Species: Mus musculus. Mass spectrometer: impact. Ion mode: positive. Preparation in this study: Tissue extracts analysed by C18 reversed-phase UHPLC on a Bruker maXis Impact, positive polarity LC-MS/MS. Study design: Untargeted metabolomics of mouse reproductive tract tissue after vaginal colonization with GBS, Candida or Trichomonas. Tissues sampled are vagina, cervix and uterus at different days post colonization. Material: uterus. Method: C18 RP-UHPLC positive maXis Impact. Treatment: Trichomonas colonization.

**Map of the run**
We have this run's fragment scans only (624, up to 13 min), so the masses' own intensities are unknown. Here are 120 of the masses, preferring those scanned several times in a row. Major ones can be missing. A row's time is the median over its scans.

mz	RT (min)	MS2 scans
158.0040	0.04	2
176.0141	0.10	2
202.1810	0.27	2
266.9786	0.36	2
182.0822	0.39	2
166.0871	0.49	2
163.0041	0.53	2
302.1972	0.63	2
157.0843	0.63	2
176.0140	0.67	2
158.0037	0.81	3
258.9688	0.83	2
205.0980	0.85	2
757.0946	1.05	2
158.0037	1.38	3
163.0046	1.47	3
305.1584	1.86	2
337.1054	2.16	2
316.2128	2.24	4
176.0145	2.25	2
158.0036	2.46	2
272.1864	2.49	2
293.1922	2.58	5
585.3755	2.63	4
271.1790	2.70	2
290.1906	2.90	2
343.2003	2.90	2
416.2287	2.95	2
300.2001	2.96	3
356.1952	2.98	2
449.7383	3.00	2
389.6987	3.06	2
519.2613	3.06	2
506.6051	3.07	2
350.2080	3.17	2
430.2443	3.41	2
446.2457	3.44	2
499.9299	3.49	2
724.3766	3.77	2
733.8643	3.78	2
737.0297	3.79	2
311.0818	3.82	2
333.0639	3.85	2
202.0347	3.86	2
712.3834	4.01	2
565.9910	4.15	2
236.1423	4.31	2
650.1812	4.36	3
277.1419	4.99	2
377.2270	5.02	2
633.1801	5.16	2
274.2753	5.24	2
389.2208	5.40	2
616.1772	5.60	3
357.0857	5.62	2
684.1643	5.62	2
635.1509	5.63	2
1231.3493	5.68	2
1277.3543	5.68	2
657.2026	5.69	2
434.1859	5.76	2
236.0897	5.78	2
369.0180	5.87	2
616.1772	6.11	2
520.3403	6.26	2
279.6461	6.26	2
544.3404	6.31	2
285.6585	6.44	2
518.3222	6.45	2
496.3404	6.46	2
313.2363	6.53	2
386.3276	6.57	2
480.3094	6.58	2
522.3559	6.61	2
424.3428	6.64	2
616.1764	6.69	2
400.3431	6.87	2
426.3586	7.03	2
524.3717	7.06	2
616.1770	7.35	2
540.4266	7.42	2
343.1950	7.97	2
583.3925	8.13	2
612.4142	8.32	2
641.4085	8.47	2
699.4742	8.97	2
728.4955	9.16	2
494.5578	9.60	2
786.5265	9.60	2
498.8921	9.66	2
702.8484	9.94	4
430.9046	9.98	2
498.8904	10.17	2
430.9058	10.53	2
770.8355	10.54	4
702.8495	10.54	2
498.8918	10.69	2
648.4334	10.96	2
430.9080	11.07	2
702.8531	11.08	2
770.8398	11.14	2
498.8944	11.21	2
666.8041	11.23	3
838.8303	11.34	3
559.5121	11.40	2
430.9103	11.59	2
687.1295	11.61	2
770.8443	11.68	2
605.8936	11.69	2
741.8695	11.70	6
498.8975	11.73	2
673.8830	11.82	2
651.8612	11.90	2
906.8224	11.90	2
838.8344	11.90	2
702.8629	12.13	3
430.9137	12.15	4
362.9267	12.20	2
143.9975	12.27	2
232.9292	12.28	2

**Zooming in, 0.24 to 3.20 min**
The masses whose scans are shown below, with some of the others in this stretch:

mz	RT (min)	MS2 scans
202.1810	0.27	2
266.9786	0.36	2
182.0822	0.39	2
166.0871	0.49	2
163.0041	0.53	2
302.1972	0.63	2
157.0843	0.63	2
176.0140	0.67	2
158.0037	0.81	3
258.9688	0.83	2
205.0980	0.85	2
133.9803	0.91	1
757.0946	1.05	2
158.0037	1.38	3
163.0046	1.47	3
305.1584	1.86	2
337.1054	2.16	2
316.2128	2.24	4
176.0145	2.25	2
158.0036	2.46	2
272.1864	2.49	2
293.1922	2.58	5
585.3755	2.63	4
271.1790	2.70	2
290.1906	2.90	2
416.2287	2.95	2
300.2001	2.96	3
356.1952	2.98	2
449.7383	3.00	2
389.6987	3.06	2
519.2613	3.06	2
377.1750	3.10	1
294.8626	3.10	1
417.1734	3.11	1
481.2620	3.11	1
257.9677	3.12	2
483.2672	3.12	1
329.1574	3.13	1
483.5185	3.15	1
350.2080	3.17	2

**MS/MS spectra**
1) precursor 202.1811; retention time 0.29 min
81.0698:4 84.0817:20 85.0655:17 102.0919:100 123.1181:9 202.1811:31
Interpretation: 4-Hydroxy-1-(2-hydroxyethyl)-2,2,6,6-tetramethylpiperidine, C11H23NO2, [M+H]+, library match (level 2). SMILES CC1(C)CC(O)CC(C)(C)N1CCO.
Peak assignments:
  202.1811: precursor
  123.1181: C9H15+
  102.0919: C5H12NO+
  85.0655: C5H9O+
  84.0817: C5H10N+ tetrahydropyridinium (piperidine type)
  81.0698: C6H9+

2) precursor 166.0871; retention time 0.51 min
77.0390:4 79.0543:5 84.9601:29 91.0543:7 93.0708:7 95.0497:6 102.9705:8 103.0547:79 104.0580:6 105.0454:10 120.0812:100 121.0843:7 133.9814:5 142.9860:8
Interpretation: Tentative: Phenylalanine (C9H11NO2, [M+H]+), NC(Cc1ccccc1)C(=O)O, or a close isomer.
Peak assignments:
  120.0812: C8H10N+
  103.0547: C8H7+
  95.0497: C6H7O+
  93.0708: C7H9+
  91.0543: C7H7+
  79.0543: C6H7+

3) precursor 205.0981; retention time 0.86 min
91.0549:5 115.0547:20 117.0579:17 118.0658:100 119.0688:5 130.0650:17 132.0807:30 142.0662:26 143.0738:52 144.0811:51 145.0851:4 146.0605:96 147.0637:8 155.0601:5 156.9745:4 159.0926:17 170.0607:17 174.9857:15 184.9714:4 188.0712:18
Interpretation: Tryptophan, C11H12N2O2, [M+H]+, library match (level 2). SMILES NC(Cc1c[nH]c2ccccc12)C(=O)O.
Peak assignments:
  188.0712: C11H10NO2+
  170.0607: C11H8NO+
  159.0926: C10H11N2+ tryptophan immonium
  146.0605: C9H8NO+
  144.0811: C10H10N+
  143.0738: C10H9N+•
  142.0662: C10H8N+
  132.0807: C9H10N+
  130.0650: C9H8N+ indolylmethyl (quinolinium)
  118.0658: C8H8N+
  117.0579: C8H7N+•
  115.0547: C9H7+
  91.0549: C7H7+

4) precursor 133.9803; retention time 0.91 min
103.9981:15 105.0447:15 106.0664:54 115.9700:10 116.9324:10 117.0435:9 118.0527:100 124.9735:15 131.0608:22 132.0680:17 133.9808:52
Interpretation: Mass differences fit H2O to 115.9700.

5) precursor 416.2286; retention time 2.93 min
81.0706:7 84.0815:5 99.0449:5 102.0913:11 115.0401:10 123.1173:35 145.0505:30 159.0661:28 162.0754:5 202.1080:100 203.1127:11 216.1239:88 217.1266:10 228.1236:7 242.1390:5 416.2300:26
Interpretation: C20H34NO8+; most likely C20H33NO8 as [M+H]+. No structure assigned.
Peak assignments:
  416.2300: precursor
  242.1390: C12H20NO4+
  228.1236: C11H18NO4+
  216.1239: C10H18NO4+
  202.1080: C9H16NO4+
  159.0661: C7H11O4+
  145.0505: C6H9O4+
  123.1173: C9H15+
  115.0401: C5H7O3+
  102.0913: C5H12NO+
  99.0449: C5H7O2+
  84.0815: C5H10N+
  81.0706: C6H9+

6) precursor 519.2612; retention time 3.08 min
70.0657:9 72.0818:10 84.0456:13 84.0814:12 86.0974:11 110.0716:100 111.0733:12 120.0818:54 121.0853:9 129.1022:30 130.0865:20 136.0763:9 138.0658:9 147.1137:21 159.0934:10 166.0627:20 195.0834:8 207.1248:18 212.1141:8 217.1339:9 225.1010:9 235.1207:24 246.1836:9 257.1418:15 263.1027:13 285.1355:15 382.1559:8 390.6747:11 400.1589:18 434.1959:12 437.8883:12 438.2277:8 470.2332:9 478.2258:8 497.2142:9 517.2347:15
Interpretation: By mass alone: 120.0818 C8H10N+, 86.0974 C5H12N+, 84.0814 C5H10N+, 84.0456 C4H6NO+, 72.0818 C4H10N+, 70.0657 C4H8N+.

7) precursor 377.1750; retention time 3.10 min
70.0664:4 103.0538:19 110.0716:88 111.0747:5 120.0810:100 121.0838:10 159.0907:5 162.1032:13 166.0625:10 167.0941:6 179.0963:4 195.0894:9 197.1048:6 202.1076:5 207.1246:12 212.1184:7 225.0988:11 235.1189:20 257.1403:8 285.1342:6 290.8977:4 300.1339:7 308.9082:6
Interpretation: By mass alone: 120.0810 C8H10N+, 103.0538 C8H7+.

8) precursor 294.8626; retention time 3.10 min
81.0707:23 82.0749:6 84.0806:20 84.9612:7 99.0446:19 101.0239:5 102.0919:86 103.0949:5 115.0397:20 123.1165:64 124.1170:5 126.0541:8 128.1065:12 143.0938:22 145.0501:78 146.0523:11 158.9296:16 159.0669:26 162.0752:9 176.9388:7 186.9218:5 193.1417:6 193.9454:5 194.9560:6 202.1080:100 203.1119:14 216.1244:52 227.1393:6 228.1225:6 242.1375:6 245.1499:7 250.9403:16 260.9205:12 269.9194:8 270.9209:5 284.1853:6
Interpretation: By mass alone: 84.0806 C5H10N+, 81.0707 C6H9+.

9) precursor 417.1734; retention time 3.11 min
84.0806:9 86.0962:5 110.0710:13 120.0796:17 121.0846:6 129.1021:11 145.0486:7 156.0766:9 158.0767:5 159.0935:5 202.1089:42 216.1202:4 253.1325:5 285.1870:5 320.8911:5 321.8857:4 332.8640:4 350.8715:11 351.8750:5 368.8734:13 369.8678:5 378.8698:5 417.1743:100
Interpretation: By mass alone: 156.0766 C6H10N3O2+, 110.0710 C5H8N3+, 86.0962 C5H12N+, 84.0806 C5H10N+.

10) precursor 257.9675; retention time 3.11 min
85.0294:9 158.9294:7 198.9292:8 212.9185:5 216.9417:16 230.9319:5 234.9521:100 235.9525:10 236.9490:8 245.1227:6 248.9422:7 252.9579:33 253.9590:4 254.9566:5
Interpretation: Likely inorganic or metal-containing ion.

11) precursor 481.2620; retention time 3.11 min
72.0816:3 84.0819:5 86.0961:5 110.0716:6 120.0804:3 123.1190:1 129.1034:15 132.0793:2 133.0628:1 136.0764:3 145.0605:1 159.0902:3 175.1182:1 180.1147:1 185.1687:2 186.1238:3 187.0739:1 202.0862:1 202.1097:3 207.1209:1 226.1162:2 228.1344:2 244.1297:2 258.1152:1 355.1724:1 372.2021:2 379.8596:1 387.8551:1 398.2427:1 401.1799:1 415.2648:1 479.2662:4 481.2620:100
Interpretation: By mass alone: 145.0605 C5H9N2O3+, 136.0764 C8H10NO+, 129.1034 C6H13N2O+, 120.0804 C8H10N+, 86.0961 C5H12N+, 84.0819 C5H10N+, 72.0816 C4H10N+.

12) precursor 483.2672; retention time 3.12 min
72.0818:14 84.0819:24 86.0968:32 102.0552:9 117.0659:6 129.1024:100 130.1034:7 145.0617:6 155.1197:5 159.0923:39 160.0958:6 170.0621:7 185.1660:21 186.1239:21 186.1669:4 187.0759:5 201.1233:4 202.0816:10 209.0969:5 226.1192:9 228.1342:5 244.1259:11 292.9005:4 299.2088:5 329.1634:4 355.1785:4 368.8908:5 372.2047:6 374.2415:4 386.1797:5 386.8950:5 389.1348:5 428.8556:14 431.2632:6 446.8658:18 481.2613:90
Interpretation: By mass alone: 159.0923 C10H11N2+, 117.0659 C4H9N2O2+, 102.0552 C4H8NO2+, 86.0968 C5H12N+, 84.0819 C5H10N+, 72.0818 C4H10N+.

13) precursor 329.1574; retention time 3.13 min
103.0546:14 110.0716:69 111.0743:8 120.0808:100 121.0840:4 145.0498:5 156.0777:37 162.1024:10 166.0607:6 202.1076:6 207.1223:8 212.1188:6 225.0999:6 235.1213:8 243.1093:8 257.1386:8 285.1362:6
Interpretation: Ranked ion formulas (unconfirmed): C12H21N6O5+, score 0.10. By mass alone: 162.1024 C9H12N3+, 120.0808 C8H10N+, 103.0546 C8H7+.

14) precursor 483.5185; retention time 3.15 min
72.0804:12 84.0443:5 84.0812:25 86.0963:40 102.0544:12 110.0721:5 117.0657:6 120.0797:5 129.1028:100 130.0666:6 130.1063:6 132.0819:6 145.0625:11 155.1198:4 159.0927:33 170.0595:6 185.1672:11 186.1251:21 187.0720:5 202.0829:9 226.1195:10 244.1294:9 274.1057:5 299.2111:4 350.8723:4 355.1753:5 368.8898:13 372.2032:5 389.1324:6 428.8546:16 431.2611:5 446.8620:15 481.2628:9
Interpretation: By mass alone: 132.0819 C9H10N+, 117.0657 C4H9N2O2+, 102.0544 C4H8NO2+, 86.0963 C5H12N+, 84.0812 C5H10N+, 84.0443 C4H6NO+, 72.0804 C4H10N+.

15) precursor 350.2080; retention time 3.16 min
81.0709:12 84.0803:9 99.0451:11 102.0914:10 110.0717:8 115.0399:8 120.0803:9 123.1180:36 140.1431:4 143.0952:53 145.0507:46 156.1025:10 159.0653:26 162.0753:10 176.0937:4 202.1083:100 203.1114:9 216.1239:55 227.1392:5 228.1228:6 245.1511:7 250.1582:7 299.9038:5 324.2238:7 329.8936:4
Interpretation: Best ion formula, uncertain: C18H28N3O4+. A better scan would help confirm this.
Candidates for C18H27N3O4 [M+H]+, with the chance of each:
  Leu-Ala-Phe, CC(C)CC(N)C(=O)NC(C)C(=O)NC(Cc1ccccc1)C(=O)O (0.05)
  Phe-Ala-Ile, CCC(C)C(NC(=O)C(C)NC(=O)C(N)Cc1ccccc1)C(=O)O (0.05)
  Phe-Ile-Ala, CCC(C)C(NC(=O)C(N)Cc1ccccc1)C(=O)NC(C)C(=O)O (0.04)
  Ala-Phe-Leu, CC(C)CC(NC(=O)C(Cc1ccccc1)NC(=O)C(C)N)C(=O)O (0.03)
  Phe-Leu-Ala, CC(C)CC(NC(=O)C(N)Cc1ccccc1)C(=O)NC(C)C(=O)O (0.03)
  something else (0.80)
Peak assignments:
  245.1511: C11H21N2O4+
  228.1228: C11H18NO4+
  227.1392: C11H19N2O3+
  216.1239: C10H18NO4+
  202.1083: C9H16NO4+
  159.0653: C7H11O4+
  156.1025: C8H14NO2+
  145.0507: C6H9O4+
  140.1431: C9H18N+
  123.1180: C9H15+
  120.0803: C8H10N+
  115.0399: C5H7O3+
  110.0717: C5H8N3+
  102.0914: C5H12NO+
  99.0451: C5H7O2+
  84.0803: C5H10N+
  81.0709: C6H9+

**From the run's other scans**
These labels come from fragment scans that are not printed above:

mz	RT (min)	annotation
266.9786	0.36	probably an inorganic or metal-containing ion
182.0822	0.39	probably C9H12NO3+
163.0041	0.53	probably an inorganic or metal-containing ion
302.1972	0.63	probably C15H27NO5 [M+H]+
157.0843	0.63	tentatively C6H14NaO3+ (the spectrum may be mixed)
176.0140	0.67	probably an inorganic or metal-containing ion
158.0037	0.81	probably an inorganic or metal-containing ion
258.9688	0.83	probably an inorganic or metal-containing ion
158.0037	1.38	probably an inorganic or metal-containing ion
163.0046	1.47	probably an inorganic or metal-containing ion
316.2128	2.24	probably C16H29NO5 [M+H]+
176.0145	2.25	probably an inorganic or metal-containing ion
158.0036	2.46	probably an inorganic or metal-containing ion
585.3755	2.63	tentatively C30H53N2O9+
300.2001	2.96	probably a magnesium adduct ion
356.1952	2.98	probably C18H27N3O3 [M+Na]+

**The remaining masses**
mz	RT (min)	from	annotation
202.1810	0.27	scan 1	putatively 4-Hydroxy-1-(2-hydroxyethyl)-2,2,6,6-tetramethylpiperidine, C11H23NO2 [M+H]+, usually a lab contaminant
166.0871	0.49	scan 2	tentatively Phenylalanine or an isomer, C9H11NO2 [M+H]+
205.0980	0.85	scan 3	putatively Tryptophan, C11H12N2O2 [M+H]+
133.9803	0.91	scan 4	unknown
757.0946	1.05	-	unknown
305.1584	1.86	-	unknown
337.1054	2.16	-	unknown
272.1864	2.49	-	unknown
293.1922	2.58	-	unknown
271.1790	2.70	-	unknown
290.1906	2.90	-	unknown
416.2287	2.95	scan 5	probably C20H33NO8 [M+H]+
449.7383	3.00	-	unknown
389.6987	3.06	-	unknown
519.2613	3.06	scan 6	unknown
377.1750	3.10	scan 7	unknown
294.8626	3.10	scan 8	unknown
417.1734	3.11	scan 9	unknown
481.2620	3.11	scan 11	unknown
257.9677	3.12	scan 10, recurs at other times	probably an inorganic or metal-containing ion (perhaps background, or a peak's tail)
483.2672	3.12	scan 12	unknown
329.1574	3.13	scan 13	unknown
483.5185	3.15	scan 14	unknown
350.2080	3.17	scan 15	tentatively C18H28N3O4+